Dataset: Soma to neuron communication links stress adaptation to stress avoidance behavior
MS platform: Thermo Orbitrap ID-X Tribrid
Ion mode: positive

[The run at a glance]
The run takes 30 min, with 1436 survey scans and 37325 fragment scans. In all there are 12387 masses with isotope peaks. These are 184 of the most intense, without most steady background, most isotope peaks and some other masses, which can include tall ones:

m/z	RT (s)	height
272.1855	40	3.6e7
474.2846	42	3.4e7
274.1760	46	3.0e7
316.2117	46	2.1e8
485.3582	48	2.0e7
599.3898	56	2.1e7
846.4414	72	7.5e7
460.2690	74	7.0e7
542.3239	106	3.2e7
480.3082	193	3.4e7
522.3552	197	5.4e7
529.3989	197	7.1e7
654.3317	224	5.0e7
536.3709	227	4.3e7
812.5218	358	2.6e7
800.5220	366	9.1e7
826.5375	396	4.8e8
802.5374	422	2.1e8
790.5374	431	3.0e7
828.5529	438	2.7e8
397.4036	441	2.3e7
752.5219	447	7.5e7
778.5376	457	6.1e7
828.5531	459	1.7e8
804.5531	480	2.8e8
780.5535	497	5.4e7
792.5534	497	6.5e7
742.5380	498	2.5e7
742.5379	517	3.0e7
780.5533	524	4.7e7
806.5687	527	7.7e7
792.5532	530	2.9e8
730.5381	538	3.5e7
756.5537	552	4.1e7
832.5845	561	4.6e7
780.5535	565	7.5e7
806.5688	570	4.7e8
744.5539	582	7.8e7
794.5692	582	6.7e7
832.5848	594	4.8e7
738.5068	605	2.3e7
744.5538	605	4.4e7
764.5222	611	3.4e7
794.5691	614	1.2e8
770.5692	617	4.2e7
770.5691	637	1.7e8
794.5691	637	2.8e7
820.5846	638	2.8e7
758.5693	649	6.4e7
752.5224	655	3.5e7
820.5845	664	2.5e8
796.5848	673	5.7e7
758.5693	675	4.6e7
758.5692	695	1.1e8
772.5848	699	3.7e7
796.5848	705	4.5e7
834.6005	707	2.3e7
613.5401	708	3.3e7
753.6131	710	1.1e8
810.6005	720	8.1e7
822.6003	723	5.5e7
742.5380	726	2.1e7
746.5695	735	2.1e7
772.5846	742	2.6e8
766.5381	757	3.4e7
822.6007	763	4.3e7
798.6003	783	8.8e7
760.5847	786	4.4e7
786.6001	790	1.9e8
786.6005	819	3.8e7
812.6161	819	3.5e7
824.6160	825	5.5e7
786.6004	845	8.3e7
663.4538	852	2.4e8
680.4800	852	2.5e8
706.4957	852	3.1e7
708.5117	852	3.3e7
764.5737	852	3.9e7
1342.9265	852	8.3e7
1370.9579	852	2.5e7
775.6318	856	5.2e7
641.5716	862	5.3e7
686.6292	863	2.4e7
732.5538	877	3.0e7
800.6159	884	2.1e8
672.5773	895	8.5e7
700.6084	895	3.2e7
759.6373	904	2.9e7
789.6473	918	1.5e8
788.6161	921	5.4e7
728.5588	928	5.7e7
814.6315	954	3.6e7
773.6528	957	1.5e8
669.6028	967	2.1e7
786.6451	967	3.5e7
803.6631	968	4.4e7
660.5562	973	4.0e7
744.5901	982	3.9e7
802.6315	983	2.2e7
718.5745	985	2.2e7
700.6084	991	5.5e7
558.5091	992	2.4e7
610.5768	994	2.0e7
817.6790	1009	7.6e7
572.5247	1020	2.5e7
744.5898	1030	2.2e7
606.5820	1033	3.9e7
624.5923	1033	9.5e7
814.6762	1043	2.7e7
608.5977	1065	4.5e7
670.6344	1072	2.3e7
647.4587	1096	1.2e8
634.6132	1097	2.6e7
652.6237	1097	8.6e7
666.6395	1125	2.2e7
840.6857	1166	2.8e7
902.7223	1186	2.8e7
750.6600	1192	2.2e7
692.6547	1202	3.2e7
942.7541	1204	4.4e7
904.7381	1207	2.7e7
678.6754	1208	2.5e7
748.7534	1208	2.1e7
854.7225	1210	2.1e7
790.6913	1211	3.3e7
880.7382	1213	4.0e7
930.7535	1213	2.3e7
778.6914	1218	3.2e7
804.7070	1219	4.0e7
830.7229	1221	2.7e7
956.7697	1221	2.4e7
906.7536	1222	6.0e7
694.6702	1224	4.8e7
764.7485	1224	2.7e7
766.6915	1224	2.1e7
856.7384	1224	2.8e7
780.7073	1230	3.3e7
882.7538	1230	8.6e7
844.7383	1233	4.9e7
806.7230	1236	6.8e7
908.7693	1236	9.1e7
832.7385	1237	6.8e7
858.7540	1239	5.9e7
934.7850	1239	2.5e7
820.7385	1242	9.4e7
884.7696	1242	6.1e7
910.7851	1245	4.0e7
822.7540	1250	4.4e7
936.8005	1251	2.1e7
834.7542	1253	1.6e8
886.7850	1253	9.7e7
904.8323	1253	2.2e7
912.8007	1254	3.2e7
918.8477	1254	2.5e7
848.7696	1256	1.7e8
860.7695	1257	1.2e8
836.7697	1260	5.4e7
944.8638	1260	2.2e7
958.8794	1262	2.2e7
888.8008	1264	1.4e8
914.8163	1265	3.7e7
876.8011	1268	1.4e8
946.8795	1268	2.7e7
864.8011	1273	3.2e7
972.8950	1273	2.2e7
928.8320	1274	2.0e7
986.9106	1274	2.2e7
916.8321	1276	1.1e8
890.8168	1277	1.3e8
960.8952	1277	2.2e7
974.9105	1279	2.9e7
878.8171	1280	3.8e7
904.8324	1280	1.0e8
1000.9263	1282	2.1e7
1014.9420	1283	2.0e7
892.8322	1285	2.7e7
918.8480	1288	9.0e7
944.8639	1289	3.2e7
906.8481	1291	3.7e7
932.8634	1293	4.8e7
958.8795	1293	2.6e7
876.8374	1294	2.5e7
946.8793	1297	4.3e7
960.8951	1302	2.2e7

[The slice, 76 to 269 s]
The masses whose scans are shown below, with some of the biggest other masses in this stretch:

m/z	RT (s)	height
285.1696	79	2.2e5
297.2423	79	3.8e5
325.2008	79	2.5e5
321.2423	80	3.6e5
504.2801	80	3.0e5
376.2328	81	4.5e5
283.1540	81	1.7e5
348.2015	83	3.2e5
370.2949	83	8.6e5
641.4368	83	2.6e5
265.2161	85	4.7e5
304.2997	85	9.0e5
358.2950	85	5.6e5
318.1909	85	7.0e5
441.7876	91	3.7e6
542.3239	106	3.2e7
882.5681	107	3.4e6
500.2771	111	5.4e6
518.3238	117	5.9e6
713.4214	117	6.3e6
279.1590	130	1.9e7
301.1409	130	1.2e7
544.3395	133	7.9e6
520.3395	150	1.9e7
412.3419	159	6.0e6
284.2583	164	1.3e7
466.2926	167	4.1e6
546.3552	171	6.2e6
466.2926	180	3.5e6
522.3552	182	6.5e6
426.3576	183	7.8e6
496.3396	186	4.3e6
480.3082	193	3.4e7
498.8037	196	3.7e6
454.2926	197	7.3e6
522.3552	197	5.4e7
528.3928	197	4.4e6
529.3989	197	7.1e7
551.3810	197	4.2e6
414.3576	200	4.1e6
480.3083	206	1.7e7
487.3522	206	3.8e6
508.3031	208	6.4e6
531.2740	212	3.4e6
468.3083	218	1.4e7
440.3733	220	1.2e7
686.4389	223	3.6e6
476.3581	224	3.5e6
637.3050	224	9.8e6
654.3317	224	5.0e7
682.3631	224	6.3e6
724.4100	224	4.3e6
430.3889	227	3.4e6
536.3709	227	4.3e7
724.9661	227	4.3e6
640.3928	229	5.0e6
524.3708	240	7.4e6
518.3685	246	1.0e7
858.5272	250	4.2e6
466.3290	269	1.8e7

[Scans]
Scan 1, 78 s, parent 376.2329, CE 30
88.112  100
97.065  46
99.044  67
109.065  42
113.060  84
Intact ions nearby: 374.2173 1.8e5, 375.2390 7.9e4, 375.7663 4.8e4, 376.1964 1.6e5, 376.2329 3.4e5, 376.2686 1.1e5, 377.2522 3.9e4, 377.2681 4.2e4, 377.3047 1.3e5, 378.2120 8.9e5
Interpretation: Tentative composition C18H34NO7+.
Fragment ions: 88.112: C5H14N+; 97.065: C6H9O+; 99.044: C5H7O2+; 109.065: C7H9O+; 113.060: C6H9O2+

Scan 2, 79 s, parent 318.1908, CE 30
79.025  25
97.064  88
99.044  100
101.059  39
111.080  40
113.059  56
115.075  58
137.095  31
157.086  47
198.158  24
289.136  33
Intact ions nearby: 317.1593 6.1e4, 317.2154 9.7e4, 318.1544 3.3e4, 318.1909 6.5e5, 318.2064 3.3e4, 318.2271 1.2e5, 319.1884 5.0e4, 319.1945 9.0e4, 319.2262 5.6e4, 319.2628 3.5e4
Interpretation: Tentative composition C15H28NO6+.
Fragment ions: 97.064: C6H9O+; 99.044: C5H7O2+; 101.059: C5H9O2+; 111.080: C7H11O+; 113.059: C6H9O2+; 115.075: C6H11O2+; 137.095: C9H13O+; 157.086: C8H13O3+

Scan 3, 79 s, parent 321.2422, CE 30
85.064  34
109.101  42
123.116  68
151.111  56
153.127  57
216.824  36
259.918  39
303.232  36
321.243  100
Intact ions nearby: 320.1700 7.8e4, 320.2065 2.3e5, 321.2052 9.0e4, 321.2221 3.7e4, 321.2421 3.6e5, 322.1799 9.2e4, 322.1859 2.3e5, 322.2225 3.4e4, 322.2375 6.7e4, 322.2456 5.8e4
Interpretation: The ion is C20H33O3+.
Fragment ions: 85.064: C5H9O+; 109.101: C8H13+; 123.116: C9H15+; 151.111: C10H15O+; 153.127: C10H17O+; 303.232: C20H31O2+; 321.243: C20H33O3+ (precursor)

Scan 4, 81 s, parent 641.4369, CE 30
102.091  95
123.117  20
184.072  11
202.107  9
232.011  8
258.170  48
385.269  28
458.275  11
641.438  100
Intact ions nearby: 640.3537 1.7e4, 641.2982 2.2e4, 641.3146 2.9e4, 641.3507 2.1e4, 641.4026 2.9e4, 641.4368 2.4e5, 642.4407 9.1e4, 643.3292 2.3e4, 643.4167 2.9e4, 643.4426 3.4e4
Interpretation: Formula candidates: C34H61N2O9+, score 0.64. Under C34H61N2O9+: assigned product ions: 458.275 C23H40NO8+, 385.269 C20H37N2O5+, 258.170 C13H24NO4+, 202.107 C9H16NO4+, 123.117 C9H15+, 102.091 C5H12NO+.

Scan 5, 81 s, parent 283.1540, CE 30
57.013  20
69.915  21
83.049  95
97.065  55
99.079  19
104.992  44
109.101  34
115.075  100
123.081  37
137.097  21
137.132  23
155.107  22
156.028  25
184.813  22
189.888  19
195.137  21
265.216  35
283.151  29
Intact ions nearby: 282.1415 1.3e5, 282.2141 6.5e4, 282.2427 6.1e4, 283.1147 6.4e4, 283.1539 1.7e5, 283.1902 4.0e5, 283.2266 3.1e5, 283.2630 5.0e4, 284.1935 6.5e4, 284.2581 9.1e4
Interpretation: Tentative composition C15H23O5+. The spectrum may be mixed.
Ranked candidates for C15H22O5 [M+H]+: C=C(C)C(=O)OCC1CCC(OC2CCC3OC23)C1O, p=0.11; none of these, p=0.89
Fragment ions: 83.049: C5H7O+; 97.065: C6H9O+; 99.079: C6H11O+; 109.101: C8H13+; 115.075: C6H11O2+; 123.081: C8H11O+; 137.097: C9H13O+; 137.132: C10H17+; 155.107: C9H15O2+; 195.137: C12H19O2+; 283.151: C15H23O5+ (precursor)

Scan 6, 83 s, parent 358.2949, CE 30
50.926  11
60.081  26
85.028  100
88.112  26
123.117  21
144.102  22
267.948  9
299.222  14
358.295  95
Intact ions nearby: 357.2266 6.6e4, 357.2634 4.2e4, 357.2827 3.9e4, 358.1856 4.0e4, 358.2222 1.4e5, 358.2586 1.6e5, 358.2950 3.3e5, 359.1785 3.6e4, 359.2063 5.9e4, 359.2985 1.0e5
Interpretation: The ion is C20H40NO4+. Class: Fatty Acyls.
Fragment ions: 60.081: C3H10N+; 85.028: C4H5O2+; 88.112: C5H14N+; 123.117: C9H15+; 144.102: C7H14NO2+; 299.222: C17H31O4+; 358.295: C20H40NO4+ (precursor)

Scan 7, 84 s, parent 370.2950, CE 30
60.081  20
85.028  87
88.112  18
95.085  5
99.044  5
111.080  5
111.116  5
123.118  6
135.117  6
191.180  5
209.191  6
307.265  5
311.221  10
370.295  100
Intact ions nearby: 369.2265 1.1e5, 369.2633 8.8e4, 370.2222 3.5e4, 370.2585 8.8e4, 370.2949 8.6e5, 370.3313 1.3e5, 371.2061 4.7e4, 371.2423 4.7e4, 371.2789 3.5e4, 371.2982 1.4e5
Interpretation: Lipid: CAR 14:1 (C21H39NO4, [M+H]+).
Fragment ions: 60.081: C3H10N+; 85.028: C4H5O2+; 88.112: C5H14N+; 95.085: C7H11+; 99.044: C5H7O2+; 111.080: C7H11O+; 111.116: C8H15+; 123.118: C9H15+; 135.117: C10H15+; 311.221: C18H31O4+; 370.295: C21H40NO4+ (precursor)

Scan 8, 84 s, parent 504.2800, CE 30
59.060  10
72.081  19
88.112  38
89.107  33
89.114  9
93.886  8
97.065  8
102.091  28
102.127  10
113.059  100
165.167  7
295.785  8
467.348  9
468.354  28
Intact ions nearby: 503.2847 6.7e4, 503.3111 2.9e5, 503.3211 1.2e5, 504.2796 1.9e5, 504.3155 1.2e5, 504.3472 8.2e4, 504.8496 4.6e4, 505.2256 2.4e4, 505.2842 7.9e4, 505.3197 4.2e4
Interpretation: By mass alone: 113.059 C6H9O2+, 102.127 C6H16N+, 102.091 C5H12NO+, 97.065 C6H9O+, 89.107 C4H13N2+, 88.112 C5H14N+, 72.081 C4H10N+, 59.060 C2H7N2+. The spectrum may be mixed.

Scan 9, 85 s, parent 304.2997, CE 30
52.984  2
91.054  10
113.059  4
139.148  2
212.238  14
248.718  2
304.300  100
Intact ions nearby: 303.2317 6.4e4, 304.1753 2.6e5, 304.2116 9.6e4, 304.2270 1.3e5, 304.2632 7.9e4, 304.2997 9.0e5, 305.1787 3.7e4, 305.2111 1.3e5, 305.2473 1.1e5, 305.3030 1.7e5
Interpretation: [M]+ of C21H38N: Benzododecinium, CCCCCCCCCCCC[N+](C)(C)Cc1ccccc1, or an isomer much like it. Class: Benzene and substituted derivatives.
Fragment ions: 91.054: C7H7+; 139.148: C10H19+; 212.238: C14H30N+; 304.300: C21H38N+ (precursor)

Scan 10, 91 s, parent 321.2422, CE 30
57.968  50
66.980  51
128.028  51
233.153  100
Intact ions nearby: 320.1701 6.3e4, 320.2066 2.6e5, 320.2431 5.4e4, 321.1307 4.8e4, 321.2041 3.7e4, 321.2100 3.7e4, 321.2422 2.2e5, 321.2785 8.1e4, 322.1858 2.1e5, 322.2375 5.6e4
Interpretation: Tentative composition C20H33O3+. Much of the strong signal is not assigned to this ion. The spectrum may be mixed.

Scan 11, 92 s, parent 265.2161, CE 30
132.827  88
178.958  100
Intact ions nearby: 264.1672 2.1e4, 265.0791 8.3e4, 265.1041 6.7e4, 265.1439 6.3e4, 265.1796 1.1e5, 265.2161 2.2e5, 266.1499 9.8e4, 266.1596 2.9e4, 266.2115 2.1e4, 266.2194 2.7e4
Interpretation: Tentative composition C17H29O2+. This scan alone may not settle the call. The spectrum may be mixed.

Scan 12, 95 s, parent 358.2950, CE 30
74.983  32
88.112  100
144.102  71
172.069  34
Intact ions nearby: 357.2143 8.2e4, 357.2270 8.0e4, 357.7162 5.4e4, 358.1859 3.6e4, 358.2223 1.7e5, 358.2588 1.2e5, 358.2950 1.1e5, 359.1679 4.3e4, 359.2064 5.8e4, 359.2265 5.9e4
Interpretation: Tentative composition C20H40NO4+. The spectrum may be mixed.
Fragment ions: 88.112: C5H14N+; 144.102: C7H14NO2+

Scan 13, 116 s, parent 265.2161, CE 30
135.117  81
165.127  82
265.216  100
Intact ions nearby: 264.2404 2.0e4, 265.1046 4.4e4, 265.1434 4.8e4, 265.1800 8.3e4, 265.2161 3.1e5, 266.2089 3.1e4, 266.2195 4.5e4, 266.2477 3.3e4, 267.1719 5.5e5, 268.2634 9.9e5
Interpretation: The ion is C17H29O2+.
Fragment ions: 135.117: C10H15+; 165.127: C11H17O+; 265.216: C17H29O2+ (precursor)

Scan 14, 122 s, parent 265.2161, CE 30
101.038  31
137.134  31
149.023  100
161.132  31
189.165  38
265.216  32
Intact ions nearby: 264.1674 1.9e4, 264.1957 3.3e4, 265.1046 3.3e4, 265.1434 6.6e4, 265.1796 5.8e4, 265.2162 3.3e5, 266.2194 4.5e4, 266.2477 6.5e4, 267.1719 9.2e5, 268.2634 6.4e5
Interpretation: Tentative composition C17H29O2+. This scan alone may not settle the call.

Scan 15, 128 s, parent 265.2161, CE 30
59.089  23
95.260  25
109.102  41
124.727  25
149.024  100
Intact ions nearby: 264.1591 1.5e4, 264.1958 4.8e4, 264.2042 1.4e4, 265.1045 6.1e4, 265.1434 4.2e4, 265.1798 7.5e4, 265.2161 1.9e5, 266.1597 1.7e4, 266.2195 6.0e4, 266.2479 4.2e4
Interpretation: The ion is C17H29O2+. This ion alone may not settle the call. Much of the strong signal is not assigned to this ion.

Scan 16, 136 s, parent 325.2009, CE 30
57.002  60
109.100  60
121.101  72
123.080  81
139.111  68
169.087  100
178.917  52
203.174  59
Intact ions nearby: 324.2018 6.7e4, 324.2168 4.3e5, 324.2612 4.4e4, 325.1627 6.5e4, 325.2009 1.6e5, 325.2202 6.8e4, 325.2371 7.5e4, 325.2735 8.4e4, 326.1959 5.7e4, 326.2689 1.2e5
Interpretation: Tentative composition C18H29O5+. This scan alone may not settle the call. The spectrum may be mixed.
Fragment ions: 109.100: C8H13+; 121.101: C9H13+; 123.080: C8H11O+; 139.111: C9H15O+; 169.087: C9H13O3+

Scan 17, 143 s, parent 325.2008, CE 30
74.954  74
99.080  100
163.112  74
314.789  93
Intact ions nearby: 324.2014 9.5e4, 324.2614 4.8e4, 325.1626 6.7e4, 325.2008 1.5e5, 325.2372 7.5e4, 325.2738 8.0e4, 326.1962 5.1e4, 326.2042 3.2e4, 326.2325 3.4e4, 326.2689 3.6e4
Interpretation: Tentative composition C18H29O5+. This scan alone may not settle the call. The spectrum may be mixed.
Fragment ions: 99.080: C6H11O+; 163.112: C11H15O+

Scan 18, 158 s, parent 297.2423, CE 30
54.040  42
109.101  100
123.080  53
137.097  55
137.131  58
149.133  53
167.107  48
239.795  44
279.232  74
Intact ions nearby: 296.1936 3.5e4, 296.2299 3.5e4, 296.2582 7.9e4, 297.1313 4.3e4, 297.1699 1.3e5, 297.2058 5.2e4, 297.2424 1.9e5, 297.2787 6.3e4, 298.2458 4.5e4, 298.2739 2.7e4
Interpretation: Tentatively the lipid FA 18:2;O (C18H32O3, [M+H]+). The spectrum may be mixed.
Fragment ions: 109.101: C8H13+; 123.080: C8H11O+; 137.131: C10H17+; 149.133: C11H17+; 167.107: C10H15O2+

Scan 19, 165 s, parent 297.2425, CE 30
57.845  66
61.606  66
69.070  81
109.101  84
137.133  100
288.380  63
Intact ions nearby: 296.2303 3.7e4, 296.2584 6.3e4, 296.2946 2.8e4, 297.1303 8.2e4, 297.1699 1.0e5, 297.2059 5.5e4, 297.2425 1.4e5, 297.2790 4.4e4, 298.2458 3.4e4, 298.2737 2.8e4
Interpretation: The ion is C18H33O3+. The spectrum may be mixed.
Ranked candidates for C18H32O3 [M+H]+: CCC(C)(C)C(=O)OC(C)OC1CC2CCC1(C)C2(C)C, p=0.26; none of these, p=0.74
Fragment ions: 69.070: C5H9+; 109.101: C8H13+; 137.133: C10H17+

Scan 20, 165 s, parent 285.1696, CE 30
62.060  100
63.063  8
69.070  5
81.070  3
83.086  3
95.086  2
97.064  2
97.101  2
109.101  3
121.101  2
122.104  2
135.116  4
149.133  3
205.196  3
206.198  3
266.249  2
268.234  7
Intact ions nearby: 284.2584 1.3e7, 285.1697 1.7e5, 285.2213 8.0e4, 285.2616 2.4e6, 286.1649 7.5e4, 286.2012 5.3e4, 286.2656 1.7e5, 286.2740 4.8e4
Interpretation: Tentative composition C15H25O5+. This scan alone may not settle the call. Much of the strong signal is not assigned to this ion. The spectrum may be mixed.

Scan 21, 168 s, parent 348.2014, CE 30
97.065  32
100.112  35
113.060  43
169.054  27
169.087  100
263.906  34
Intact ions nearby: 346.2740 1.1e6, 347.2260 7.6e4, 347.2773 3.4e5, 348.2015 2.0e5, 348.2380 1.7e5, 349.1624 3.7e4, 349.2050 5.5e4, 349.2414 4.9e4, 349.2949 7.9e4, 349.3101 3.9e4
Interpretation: Tentative composition C16H30NO7+. This ion alone may not settle the call. The spectrum may be mixed.
Fragment ions: 97.065: C6H9O+; 100.112: C6H14N+; 113.060: C6H9O2+; 169.087: C9H13O3+

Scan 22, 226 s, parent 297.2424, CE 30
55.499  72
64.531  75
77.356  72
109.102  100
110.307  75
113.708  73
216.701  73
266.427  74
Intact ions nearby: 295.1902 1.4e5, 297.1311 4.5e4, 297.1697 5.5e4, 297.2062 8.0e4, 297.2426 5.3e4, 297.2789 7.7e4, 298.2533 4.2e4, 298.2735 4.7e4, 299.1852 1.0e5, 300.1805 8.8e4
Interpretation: The ion is C18H33O3+. This scan alone may not settle the call. Much of the strong signal is not assigned to this ion. The spectrum may be mixed.

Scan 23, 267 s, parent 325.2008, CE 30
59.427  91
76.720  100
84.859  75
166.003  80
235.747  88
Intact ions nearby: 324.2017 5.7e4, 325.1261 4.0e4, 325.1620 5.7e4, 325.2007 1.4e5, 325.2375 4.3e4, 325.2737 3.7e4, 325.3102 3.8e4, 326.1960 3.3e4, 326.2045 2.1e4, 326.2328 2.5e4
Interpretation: The ion is C18H29O5+. This scan alone may not settle the call. Much of the strong signal is not assigned to this ion. The spectrum may be mixed.

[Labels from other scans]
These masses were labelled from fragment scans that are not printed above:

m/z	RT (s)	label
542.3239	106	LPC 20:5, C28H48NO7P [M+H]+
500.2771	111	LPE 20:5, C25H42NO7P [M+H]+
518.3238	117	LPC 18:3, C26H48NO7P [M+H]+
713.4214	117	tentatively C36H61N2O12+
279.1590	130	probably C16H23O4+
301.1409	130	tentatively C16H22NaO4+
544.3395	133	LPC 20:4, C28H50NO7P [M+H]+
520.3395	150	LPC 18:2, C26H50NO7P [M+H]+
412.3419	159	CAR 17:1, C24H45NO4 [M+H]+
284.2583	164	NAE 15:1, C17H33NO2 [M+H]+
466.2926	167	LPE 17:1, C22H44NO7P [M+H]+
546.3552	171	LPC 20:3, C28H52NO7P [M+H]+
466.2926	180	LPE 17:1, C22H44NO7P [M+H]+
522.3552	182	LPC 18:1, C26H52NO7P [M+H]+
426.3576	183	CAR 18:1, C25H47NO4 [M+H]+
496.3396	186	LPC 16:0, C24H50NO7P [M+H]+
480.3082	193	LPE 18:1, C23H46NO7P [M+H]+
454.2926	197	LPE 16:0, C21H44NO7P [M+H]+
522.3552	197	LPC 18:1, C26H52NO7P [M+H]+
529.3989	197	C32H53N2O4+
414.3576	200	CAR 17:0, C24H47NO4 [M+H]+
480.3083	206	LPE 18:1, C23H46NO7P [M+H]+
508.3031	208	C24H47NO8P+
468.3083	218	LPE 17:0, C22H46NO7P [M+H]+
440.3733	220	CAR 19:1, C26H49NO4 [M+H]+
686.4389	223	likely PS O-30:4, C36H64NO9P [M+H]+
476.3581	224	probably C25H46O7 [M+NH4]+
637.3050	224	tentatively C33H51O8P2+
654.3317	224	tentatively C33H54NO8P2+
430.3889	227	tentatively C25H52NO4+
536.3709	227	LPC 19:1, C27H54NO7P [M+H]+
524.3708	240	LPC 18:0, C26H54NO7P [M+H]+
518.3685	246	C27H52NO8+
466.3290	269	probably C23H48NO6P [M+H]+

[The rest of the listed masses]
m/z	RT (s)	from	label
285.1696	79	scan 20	tentatively C15H25O5+ (the spectrum may be mixed)
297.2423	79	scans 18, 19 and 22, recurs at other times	tentatively FA 18:2;O, C18H32O3 [M+H]+ (the spectrum may be mixed) (perhaps background, or a peak's tail)
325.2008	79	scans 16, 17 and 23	tentatively C18H29O5+ (the spectrum may be mixed)
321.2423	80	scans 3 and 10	C20H33O3+
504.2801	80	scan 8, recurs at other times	not assigned (perhaps background, or a peak's tail)
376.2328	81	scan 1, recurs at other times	tentatively C18H34NO7+ (perhaps background, or a peak's tail)
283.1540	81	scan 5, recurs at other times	tentatively C15H23O5+ (the spectrum may be mixed) (perhaps background, or a peak's tail)
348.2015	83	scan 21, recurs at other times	tentatively C16H30NO7+ (the spectrum may be mixed) (perhaps background, or a peak's tail)
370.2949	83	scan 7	CAR 14:1, C21H39NO4 [M+H]+
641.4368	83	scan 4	not assigned
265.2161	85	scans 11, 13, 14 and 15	tentatively C17H29O2+ (the spectrum may be mixed)
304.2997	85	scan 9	Benzododecinium or an isomer, C21H38N [M]+, usually a lab contaminant
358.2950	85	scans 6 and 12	C20H40NO4+
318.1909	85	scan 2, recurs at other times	tentatively C15H28NO6+ (perhaps background, or a peak's tail)
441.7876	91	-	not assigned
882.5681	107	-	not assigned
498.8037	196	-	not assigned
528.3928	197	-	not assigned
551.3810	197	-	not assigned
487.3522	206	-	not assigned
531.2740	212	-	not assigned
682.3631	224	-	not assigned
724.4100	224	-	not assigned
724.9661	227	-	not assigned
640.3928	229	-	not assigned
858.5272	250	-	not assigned